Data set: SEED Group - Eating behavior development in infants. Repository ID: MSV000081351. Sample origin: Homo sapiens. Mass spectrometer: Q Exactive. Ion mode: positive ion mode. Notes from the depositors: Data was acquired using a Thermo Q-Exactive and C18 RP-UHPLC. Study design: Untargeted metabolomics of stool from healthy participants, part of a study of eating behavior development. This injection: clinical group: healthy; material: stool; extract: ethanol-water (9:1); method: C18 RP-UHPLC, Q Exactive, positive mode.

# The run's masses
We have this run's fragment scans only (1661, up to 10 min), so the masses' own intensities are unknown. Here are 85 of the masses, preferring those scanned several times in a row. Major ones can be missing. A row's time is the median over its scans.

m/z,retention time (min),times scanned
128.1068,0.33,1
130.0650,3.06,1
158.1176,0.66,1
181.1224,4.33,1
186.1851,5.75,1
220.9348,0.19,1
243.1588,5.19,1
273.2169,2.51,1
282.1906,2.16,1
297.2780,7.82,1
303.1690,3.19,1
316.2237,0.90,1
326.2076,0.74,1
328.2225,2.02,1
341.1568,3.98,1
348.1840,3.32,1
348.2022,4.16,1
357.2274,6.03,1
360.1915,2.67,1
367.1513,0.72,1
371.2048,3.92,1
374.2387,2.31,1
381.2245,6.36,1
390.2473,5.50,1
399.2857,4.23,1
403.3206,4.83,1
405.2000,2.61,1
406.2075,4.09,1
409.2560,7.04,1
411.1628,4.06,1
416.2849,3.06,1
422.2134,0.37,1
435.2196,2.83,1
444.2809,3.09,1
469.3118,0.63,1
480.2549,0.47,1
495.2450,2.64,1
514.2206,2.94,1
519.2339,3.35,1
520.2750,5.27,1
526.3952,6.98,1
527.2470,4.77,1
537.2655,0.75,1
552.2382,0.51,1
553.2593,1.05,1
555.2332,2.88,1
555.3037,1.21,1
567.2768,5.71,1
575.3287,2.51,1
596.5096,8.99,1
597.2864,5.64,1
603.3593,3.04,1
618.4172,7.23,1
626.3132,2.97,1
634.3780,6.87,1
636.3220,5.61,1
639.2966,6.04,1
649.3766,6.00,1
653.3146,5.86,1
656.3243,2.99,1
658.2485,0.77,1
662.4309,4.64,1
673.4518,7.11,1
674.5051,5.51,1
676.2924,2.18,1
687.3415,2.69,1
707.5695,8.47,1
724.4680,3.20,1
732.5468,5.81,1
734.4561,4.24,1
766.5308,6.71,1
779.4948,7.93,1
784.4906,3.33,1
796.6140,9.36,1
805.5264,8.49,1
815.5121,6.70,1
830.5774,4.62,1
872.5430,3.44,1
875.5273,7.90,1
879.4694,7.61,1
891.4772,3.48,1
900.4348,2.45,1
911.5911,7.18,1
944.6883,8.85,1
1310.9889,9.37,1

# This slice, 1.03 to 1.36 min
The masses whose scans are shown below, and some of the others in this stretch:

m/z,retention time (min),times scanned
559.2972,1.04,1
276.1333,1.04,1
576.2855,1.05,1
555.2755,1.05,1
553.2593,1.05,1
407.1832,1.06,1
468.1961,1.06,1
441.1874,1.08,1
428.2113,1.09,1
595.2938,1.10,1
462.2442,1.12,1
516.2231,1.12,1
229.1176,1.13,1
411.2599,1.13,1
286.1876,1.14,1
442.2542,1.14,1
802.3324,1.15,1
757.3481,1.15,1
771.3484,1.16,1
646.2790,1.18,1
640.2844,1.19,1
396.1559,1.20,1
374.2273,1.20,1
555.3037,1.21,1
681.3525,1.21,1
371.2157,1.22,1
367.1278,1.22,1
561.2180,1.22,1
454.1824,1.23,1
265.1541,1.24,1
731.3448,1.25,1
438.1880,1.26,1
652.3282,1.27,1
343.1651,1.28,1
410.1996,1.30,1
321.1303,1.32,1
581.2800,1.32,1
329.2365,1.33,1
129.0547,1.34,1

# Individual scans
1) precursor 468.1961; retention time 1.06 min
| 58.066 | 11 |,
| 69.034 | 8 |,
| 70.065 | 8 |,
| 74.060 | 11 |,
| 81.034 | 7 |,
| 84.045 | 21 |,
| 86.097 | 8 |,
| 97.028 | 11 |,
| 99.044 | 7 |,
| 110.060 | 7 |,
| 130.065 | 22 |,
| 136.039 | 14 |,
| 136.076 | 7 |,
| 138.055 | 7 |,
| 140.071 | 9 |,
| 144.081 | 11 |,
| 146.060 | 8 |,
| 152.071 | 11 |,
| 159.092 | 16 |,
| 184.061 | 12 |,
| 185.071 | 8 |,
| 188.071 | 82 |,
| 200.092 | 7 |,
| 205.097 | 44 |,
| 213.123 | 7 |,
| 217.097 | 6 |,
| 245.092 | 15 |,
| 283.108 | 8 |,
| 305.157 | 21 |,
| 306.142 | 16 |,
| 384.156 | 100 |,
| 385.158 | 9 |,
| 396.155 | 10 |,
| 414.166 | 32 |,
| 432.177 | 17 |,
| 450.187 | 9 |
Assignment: Ion C21H30N3O9+, likely [M+H]+ of C21H29N3O9; structure open. Likely class: Carboxylic acids and derivatives.
Possible structures for C21H29N3O9 [M+H]+ (probability): CC(O)C(NCC(=O)C(O)C(O)C(O)CO)C(=O)NC(Cc1c[nH]c2ccccc12)C(=O)O (in silico) (0.15) | something else (0.85)
Peaks: 58.066: C3H8N+ | 69.034: C4H5O+ | 70.065: C4H8N+ | 74.060: C3H8NO+ | 81.034: C5H5O+ | 84.045: C4H6NO+ | 86.097: C5H12N+ | 97.028: C5H5O2+ | 99.044: C5H7O2+ | 110.060: C6H8NO+ | 130.065: C9H8N+ | 136.039: C7H6NO2+ | 136.076: C8H10NO+ | 138.055: C7H8NO2+ | 140.071: C7H10NO2+ | 144.081: C10H10N+ | 146.060: C9H8NO+ | 152.071: C8H10NO2+ | 159.092: C10H11N2+ | 184.061: C8H10NO4+ | 185.071: C11H9N2O+ | 188.071: C11H10NO2+ | 200.092: C9H14NO4+ | 205.097: C11H13N2O2+ | 213.123: C10H17N2O3+ | 217.097: C12H13N2O2+ | 245.092: C13H13N2O3+ | 384.156: C20H22N3O5+ | 396.155: C21H22N3O5+ | 414.166: C21H24N3O6+ (loss of 3 H2O) | 432.177: C21H26N3O7+ (loss of 2 H2O) | 450.187: C21H28N3O8+ (loss of H2O)

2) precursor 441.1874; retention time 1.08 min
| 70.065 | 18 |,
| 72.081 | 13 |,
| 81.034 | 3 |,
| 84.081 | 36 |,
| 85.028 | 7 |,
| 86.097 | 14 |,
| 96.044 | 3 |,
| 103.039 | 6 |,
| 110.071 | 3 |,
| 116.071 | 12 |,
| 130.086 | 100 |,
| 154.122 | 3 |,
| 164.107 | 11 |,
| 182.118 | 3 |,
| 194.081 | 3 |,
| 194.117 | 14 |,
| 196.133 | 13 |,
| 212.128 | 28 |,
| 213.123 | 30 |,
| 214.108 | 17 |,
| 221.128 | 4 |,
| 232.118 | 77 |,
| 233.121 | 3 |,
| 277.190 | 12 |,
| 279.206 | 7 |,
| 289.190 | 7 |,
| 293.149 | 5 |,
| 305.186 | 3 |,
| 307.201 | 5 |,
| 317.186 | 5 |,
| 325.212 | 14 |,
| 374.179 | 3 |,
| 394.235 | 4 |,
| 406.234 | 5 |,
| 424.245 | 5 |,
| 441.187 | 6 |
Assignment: Tentative formulas, best first: C20H29N2O9+ 0.50. Top candidate: [M+H]+ of C20H28N2O9. If C20H29N2O9+: assigned ions: 325.212 C17H29N2O4+, 317.186 C18H25N2O3+, 307.201 C17H27N2O3+, 293.149 C15H21N2O4+, 289.190 C17H25N2O2+, 279.206 C16H27N2O2+, 277.190 C16H25N2O2+, 232.118 C10H18NO5+, 214.108 C10H16NO4+, 213.123 C10H17N2O3+, 212.128 C11H18NO3+, 196.133 C11H18NO2+, 194.117 C11H16NO2+, 164.107 C10H14NO+, 130.086 C6H12NO2+, 116.071 C5H10NO2+, 103.039 C4H7O3+, 86.097 C5H12N+, 85.028 C4H5O2+, 84.081 C5H10N+, 72.081 C4H10N+, 70.065 C4H8N+.

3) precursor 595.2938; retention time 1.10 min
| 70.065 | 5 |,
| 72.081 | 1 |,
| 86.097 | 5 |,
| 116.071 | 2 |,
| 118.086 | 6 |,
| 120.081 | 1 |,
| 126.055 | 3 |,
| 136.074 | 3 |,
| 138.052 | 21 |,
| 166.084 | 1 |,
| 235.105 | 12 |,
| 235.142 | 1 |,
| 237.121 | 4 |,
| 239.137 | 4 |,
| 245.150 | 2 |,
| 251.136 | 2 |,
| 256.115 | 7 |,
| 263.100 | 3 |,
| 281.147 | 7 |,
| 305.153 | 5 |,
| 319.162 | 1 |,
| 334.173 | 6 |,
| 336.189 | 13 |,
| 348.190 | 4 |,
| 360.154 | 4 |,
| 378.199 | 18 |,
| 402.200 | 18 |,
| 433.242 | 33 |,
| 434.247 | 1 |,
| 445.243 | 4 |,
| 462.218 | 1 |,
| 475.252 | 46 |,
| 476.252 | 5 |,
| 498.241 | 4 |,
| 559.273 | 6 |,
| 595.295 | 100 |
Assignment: Ion C26H44N4NaO10+, likely [M+Na]+ of C26H44N4O10; structure open.
Peaks: 70.065: C4H8N+ | 86.097: C5H12N+ | 118.086: C5H12NO2+ | 126.055: C6H8NO2+ | 136.074: C6H11NNaO+ | 138.052: C5H9NNaO2+ | 235.105: C10H16N2NaO3+ | 237.121: C10H18N2NaO3+ | 239.137: C10H20N2NaO3+ | 334.173: C15H25N3NaO4+ | 336.189: C15H27N3NaO4+ | 348.190: C16H27N3NaO4+ | 360.154: C16H23N3NaO5+ | 378.199: C17H29N3NaO5+ | 402.200: C19H29N3NaO5+ | 433.242: C20H34N4NaO5+ | 476.252: C25H36N2O7+• | 498.241: C21H37N3NaO9+ (loss of C5H7NO) | 595.295: C26H44N4NaO10+ precursor

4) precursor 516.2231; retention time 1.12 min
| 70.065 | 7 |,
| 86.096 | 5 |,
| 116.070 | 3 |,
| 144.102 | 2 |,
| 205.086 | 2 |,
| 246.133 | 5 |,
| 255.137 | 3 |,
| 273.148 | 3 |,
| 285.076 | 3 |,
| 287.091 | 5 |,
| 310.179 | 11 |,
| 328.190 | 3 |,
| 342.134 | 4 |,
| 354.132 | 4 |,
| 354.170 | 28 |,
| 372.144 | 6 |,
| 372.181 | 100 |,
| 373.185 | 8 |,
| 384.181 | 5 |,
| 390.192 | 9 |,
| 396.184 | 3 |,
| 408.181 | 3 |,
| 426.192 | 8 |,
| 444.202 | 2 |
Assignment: The ion is C27H34NO9+.
Peaks: 70.065: C4H8N+ | 86.096: C5H12N+ | 246.133: C11H20NO5+ | 287.091: C16H15O5+ | 310.179: C20H24NO2+ | 354.170: C21H24NO4+ | 372.144: C20H22NO6+ | 372.181: C21H26NO5+ | 384.181: C22H26NO5+ | 390.192: C21H28NO6+ | 426.192: C24H28NO6+ (loss of C3H6O3)

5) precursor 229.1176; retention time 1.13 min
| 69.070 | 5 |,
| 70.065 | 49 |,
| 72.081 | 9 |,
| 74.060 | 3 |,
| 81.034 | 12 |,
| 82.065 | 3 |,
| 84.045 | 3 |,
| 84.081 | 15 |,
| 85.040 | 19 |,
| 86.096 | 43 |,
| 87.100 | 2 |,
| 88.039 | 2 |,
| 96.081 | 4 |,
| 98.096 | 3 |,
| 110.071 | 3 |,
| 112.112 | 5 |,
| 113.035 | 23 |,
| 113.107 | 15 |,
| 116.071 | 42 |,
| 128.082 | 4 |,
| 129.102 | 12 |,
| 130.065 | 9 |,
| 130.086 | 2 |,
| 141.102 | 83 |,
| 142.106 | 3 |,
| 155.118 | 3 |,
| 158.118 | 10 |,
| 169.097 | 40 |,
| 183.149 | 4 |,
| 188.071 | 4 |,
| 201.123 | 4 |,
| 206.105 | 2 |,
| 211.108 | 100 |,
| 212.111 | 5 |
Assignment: Ion C10H17N2O4+, likely [M+H]+ of C10H16N2O4; structure open. Likely class: Carboxylic acids and derivatives.
Possible structures for C10H16N2O4 [M+H]+ (probability): CC(C)CC1NC(=O)C(CC(=O)O)NC1=O (0.17) | 2-(5-butan-2-yl-3,6-dioxopiperazin-2-yl)acetic acid, CCC(C)C1NC(=O)C(CC(=O)O)NC1=O (in silico) (0.04) | something else (0.79)
Peaks: 69.070: C5H9+ | 70.065: C4H8N+ | 72.081: C4H10N+ | 81.034: C5H5O+ | 84.081: C5H10N+ | 85.040: C3H5N2O+ | 86.096: C5H12N+ | 112.112: C7H14N+ | 113.035: C4H5N2O2+ | 113.107: C6H13N2+ | 116.071: C5H10NO2+ | 129.102: C6H13N2O+ | 130.065: C9H8N+ | 141.102: C7H13N2O+ (loss of C3H4O3) | 158.118: C8H16NO2+ (loss of C2HNO2) | 169.097: C8H13N2O2+ (loss of C2H4O2) | 211.108: C10H15N2O3+ (loss of H2O)

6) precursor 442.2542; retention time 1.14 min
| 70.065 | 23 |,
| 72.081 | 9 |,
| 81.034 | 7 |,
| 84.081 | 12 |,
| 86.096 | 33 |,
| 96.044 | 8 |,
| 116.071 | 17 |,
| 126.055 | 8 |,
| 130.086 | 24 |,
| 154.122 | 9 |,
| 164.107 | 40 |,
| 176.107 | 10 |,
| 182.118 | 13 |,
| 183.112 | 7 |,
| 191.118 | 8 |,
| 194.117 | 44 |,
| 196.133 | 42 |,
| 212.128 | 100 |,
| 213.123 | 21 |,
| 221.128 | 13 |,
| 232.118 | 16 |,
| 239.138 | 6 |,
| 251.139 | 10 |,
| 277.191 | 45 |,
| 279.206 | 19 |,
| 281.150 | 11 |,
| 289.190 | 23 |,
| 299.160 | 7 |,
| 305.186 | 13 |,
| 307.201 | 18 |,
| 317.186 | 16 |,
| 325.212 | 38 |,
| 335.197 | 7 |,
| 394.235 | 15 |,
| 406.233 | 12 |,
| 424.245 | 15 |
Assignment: Ion C21H36N3O7+, likely [M+H]+ of C21H35N3O7; structure open.
Peaks: 70.065: C4H8N+ | 72.081: C4H10N+ | 81.034: C5H5O+ | 84.081: C5H10N+ | 86.096: C5H12N+ | 96.044: C5H6NO+ | 116.071: C5H10NO2+ | 126.055: C6H8NO2+ | 130.086: C6H12NO2+ | 154.122: C9H16NO+ | 164.107: C10H14NO+ | 176.107: C11H14NO+ | 182.118: C10H16NO2+ | 183.112: C9H15N2O2+ | 191.118: C11H15N2O+ | 194.117: C11H16NO2+ | 196.133: C11H18NO2+ | 212.128: C11H18NO3+ | 213.123: C10H17N2O3+ | 221.128: C12H17N2O2+ | 232.118: C10H18NO5+ | 239.138: C12H19N2O3+ | 251.139: C13H19N2O3+ | 277.191: C16H25N2O2+ | 279.206: C16H27N2O2+ | 281.150: C14H21N2O4+ | 289.190: C17H25N2O2+ | 299.160: C14H23N2O5+ | 305.186: C17H25N2O3+ | 307.201: C17H27N2O3+ | 317.186: C18H25N2O3+ | 325.212: C17H29N2O4+ | 335.197: C18H27N2O4+ | 394.235: C20H32N3O5+ (loss of CH4O2) | 406.233: C21H32N3O5+ (loss of 2 H2O) | 424.245: C21H34N3O6+ (loss of H2O)

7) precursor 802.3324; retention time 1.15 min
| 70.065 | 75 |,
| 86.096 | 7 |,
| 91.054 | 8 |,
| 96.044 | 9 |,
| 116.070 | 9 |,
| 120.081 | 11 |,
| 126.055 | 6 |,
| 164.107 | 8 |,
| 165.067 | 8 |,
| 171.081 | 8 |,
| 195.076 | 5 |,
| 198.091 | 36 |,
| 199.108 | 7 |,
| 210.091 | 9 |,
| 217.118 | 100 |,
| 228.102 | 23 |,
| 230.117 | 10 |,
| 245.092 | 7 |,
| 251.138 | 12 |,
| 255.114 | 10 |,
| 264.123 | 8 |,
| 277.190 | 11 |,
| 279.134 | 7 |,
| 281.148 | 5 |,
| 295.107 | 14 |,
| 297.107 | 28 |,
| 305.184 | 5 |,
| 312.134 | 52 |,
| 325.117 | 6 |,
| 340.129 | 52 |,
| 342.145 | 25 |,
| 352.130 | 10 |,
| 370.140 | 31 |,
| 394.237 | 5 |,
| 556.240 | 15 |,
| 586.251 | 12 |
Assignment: Ion formula probably C31H57NNaO21+. This ion alone may not settle the call.
Peaks: 70.065: C4H8N+ | 86.096: C5H12N+ | 91.054: C7H7+ | 96.044: C5H6NO+ | 116.070: C5H10NO2+ | 120.081: C8H10N+ | 126.055: C6H8NO2+ | 164.107: C10H14NO+ | 171.081: C12H11O+ | 198.091: C13H12NO+ | 210.091: C14H12NO+ | 228.102: C14H14NO2+ | 230.117: C14H16NO2+ | 264.123: C14H18NO4+

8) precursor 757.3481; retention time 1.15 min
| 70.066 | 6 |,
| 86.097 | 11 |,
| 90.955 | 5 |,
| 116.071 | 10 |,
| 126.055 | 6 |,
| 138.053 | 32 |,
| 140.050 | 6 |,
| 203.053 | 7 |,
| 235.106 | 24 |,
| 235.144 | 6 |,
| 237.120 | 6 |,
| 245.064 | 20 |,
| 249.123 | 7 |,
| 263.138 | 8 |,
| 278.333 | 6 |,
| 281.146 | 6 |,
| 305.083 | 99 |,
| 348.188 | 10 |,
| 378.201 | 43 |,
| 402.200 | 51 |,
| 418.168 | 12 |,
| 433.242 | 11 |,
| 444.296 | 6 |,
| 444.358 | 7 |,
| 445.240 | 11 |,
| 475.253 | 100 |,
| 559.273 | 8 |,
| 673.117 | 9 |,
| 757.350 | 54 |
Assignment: Precursor loses C12H20O10 to 433.242. Small ions: 140.050 C10H6N+, 116.071 C5H10NO2+, 86.097 C5H12N+, 70.066 C4H8N+.

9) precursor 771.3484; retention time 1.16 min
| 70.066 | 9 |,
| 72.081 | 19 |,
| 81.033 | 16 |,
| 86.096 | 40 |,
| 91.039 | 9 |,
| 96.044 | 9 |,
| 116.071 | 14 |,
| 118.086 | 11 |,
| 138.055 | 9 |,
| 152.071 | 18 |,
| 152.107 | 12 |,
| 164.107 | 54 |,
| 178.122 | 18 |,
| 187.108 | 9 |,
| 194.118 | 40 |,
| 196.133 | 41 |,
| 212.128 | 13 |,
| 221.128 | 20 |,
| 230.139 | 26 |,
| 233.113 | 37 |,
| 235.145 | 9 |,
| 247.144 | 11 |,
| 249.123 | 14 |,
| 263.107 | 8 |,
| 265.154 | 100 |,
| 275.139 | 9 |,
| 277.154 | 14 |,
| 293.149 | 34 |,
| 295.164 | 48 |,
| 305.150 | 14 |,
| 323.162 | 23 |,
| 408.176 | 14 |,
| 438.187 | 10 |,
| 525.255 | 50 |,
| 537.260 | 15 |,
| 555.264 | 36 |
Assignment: Small ions: 152.107 C9H14NO+, 118.086 C5H12NO2+, 116.071 C5H10NO2+, 91.039 C3H7O3+, 86.096 C5H12N+, 72.081 C4H10N+, 70.066 C4H8N+.

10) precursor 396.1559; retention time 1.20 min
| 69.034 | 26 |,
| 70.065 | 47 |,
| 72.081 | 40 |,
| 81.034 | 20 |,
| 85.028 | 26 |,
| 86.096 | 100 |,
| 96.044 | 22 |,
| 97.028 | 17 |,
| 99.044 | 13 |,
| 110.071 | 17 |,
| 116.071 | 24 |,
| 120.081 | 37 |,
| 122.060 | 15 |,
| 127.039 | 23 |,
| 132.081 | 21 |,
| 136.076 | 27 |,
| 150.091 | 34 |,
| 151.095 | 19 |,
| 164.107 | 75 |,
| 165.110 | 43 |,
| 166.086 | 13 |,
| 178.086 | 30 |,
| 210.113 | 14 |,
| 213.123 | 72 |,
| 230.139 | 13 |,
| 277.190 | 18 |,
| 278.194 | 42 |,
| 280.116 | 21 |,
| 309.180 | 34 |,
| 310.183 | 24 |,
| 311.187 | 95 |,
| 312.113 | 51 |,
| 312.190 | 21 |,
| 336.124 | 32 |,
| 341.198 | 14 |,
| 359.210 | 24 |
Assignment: Small ions: 150.091 C9H12NO+, 132.081 C9H10N+, 122.060 C7H8NO+, 120.081 C8H10N+, 116.071 C5H10NO2+, 86.096 C5H12N+, 85.028 C4H5O2+, 72.081 C4H10N+, 70.065 C4H8N+, 69.034 C4H5O+.

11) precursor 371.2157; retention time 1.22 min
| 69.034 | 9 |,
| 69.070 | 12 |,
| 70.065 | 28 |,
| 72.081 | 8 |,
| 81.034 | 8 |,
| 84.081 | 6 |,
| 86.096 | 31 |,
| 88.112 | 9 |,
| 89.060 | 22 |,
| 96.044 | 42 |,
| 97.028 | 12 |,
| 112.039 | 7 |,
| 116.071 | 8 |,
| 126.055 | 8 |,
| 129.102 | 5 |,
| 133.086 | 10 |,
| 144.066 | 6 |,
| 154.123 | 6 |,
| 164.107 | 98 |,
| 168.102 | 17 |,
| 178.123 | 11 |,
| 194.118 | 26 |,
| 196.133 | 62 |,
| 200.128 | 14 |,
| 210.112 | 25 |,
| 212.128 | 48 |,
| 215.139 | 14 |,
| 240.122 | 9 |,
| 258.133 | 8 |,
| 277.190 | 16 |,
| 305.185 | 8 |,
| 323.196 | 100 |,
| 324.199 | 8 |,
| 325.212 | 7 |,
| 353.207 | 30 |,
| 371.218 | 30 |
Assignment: Ion formula probably C18H31N2O6+.
Peaks: 69.034: C4H5O+ | 69.070: C5H9+ | 70.065: C4H8N+ | 72.081: C4H10N+ | 81.034: C5H5O+ | 84.081: C5H10N+ | 86.096: C5H12N+ | 88.112: C5H14N+ | 89.060: C4H9O2+ | 96.044: C5H6NO+ | 97.028: C5H5O2+ | 112.039: C5H6NO2+ | 116.071: C5H10NO2+ | 126.055: C6H8NO2+ | 129.102: C6H13N2O+ | 144.066: C6H10NO3+ | 154.123: C9H16NO+ | 164.107: C10H14NO+ | 168.102: C9H14NO2+ | 178.123: C11H16NO+ | 194.118: C11H16NO2+ | 196.133: C11H18NO2+ | 200.128: C10H18NO3+ | 210.112: C11H16NO3+ | 212.128: C11H18NO3+ | 215.139: C10H19N2O3+ | 240.122: C12H18NO4+ | 258.133: C12H20NO5+ | 277.190: C16H25N2O2+ (loss of C2H6O4) | 305.185: C17H25N2O3+ | 323.196: C17H27N2O4+ (loss of CH4O2) | 325.212: C17H29N2O4+ (loss of CH2O2) | 353.207: C18H29N2O5+ (loss of H2O) | 371.218: C18H31N2O6+ precursor

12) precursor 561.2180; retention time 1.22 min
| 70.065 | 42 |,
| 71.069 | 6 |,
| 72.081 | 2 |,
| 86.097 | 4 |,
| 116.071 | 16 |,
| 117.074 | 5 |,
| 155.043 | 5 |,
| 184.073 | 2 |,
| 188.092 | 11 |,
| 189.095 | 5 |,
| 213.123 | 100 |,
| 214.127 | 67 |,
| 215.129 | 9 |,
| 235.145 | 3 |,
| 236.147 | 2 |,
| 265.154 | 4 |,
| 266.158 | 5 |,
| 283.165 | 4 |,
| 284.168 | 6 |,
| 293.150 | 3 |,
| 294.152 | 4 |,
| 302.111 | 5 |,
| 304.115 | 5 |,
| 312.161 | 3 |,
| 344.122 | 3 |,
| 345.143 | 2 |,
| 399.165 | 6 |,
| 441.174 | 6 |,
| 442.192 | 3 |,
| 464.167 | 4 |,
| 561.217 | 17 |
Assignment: Small ions: 116.071 C5H10NO2+, 70.065 C4H8N+.

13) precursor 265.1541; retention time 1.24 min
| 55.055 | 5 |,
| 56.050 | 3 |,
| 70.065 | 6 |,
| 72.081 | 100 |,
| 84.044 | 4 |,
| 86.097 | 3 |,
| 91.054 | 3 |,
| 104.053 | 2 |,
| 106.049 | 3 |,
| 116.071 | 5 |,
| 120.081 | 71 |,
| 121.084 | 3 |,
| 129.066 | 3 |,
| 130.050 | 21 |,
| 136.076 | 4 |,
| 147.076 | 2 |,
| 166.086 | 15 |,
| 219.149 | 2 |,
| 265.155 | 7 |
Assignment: C14H20N2O3, [M+H]+: Valylphenylalanine or an isomer (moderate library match). CC(C)C(N)C(=O)NC(Cc1ccccc1)C(=O)O.
Peaks: 55.055: C4H7+ | 56.050: C3H6N+ | 70.065: C4H8N+ | 72.081: C4H10N+ | 86.097: C5H12N+ | 116.071: C5H10NO2+ | 120.081: C8H10N+ | 166.086: C9H12NO2+ (loss of C5H9NO) | 265.155: C14H21N2O3+ precursor

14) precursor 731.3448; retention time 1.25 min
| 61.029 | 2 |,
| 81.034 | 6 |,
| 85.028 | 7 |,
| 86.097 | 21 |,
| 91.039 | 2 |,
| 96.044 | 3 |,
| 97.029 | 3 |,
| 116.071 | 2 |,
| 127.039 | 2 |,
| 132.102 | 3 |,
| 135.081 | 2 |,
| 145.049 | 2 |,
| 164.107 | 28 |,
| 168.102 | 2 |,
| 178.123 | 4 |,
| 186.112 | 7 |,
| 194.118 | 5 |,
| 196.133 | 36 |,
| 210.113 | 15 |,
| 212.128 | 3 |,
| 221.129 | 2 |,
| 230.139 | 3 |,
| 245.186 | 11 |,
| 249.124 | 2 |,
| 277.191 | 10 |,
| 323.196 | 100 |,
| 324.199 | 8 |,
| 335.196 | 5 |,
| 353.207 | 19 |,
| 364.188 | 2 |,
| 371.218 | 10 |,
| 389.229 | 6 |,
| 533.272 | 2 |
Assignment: Small ions: 86.097 C5H12N+, 85.028 C4H5O2+, 81.034 C5H5O+.

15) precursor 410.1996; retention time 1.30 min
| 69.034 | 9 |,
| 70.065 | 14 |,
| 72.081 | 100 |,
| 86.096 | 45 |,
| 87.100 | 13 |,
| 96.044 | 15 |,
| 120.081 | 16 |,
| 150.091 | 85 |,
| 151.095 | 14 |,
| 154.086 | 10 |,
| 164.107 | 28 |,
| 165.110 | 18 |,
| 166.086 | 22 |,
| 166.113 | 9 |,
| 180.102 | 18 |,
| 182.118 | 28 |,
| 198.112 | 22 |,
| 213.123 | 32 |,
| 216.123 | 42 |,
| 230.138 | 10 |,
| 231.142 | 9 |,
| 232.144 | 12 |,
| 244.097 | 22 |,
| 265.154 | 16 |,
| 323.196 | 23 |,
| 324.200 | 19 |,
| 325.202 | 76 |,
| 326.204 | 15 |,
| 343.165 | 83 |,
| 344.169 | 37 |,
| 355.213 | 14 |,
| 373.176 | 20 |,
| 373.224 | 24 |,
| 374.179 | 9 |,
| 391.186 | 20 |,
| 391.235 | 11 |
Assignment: Precursor loses C3H2O3 to 324.200. Small ions: 154.086 C8H12NO2+, 120.081 C8H10N+, 86.096 C5H12N+, 72.081 C4H10N+, 70.065 C4H8N+, 69.034 C4H5O+.

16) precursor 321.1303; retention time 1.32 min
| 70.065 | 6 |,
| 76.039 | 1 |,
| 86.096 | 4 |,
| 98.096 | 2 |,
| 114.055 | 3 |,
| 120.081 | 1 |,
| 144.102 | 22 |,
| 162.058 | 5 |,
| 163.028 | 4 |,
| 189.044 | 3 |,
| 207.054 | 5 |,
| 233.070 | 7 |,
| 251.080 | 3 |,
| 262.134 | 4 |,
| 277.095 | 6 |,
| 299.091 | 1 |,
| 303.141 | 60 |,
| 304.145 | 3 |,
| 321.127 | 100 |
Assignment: Small ions: 114.055 C5H8NO2+, 86.096 C5H12N+, 70.065 C4H8N+.

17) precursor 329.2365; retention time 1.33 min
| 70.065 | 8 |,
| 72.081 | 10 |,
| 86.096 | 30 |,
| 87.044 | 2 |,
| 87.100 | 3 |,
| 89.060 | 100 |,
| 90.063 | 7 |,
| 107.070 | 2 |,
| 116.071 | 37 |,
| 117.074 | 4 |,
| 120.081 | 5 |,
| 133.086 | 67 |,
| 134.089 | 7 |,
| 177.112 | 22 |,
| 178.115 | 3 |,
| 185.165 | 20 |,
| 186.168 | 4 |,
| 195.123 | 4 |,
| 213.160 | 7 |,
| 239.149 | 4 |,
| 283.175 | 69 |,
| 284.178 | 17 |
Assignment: Small ions: 120.081 C8H10N+, 116.071 C5H10NO2+, 89.060 C4H9O2+, 86.096 C5H12N+, 72.081 C4H10N+, 70.065 C4H8N+.

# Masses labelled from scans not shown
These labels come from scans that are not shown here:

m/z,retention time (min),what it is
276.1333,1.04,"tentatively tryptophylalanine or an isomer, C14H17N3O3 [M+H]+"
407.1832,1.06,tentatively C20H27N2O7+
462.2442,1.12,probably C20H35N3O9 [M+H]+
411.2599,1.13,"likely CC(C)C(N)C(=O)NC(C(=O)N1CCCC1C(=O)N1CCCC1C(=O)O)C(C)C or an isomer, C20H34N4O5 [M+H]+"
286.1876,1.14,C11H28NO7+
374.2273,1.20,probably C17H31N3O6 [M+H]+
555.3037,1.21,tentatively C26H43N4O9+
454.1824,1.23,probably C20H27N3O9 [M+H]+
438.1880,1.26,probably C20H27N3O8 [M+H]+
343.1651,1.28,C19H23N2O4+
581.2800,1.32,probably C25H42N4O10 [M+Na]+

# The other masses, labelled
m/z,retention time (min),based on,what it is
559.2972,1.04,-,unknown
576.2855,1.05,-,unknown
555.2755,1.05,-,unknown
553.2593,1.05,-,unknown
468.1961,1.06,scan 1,probably C21H29N3O9 [M+H]+
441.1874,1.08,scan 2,unknown
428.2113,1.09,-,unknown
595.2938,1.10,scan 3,probably C26H44N4O10 [M+Na]+
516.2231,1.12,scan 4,C27H34NO9+
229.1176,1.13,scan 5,probably C10H16N2O4 [M+H]+
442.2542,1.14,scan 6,probably C21H35N3O7 [M+H]+
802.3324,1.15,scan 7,tentatively C31H57NNaO21+
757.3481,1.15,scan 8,unknown
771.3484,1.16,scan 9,unknown
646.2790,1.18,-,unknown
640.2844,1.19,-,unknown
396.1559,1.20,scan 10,unknown
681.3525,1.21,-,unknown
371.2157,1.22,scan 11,tentatively C18H31N2O6+
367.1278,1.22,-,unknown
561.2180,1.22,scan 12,unknown
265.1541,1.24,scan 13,"tentatively Valylphenylalanine or an isomer, C14H20N2O3 [M+H]+"
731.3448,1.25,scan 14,unknown
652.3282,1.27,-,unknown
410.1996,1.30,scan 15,unknown
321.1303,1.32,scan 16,unknown
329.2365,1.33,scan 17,unknown
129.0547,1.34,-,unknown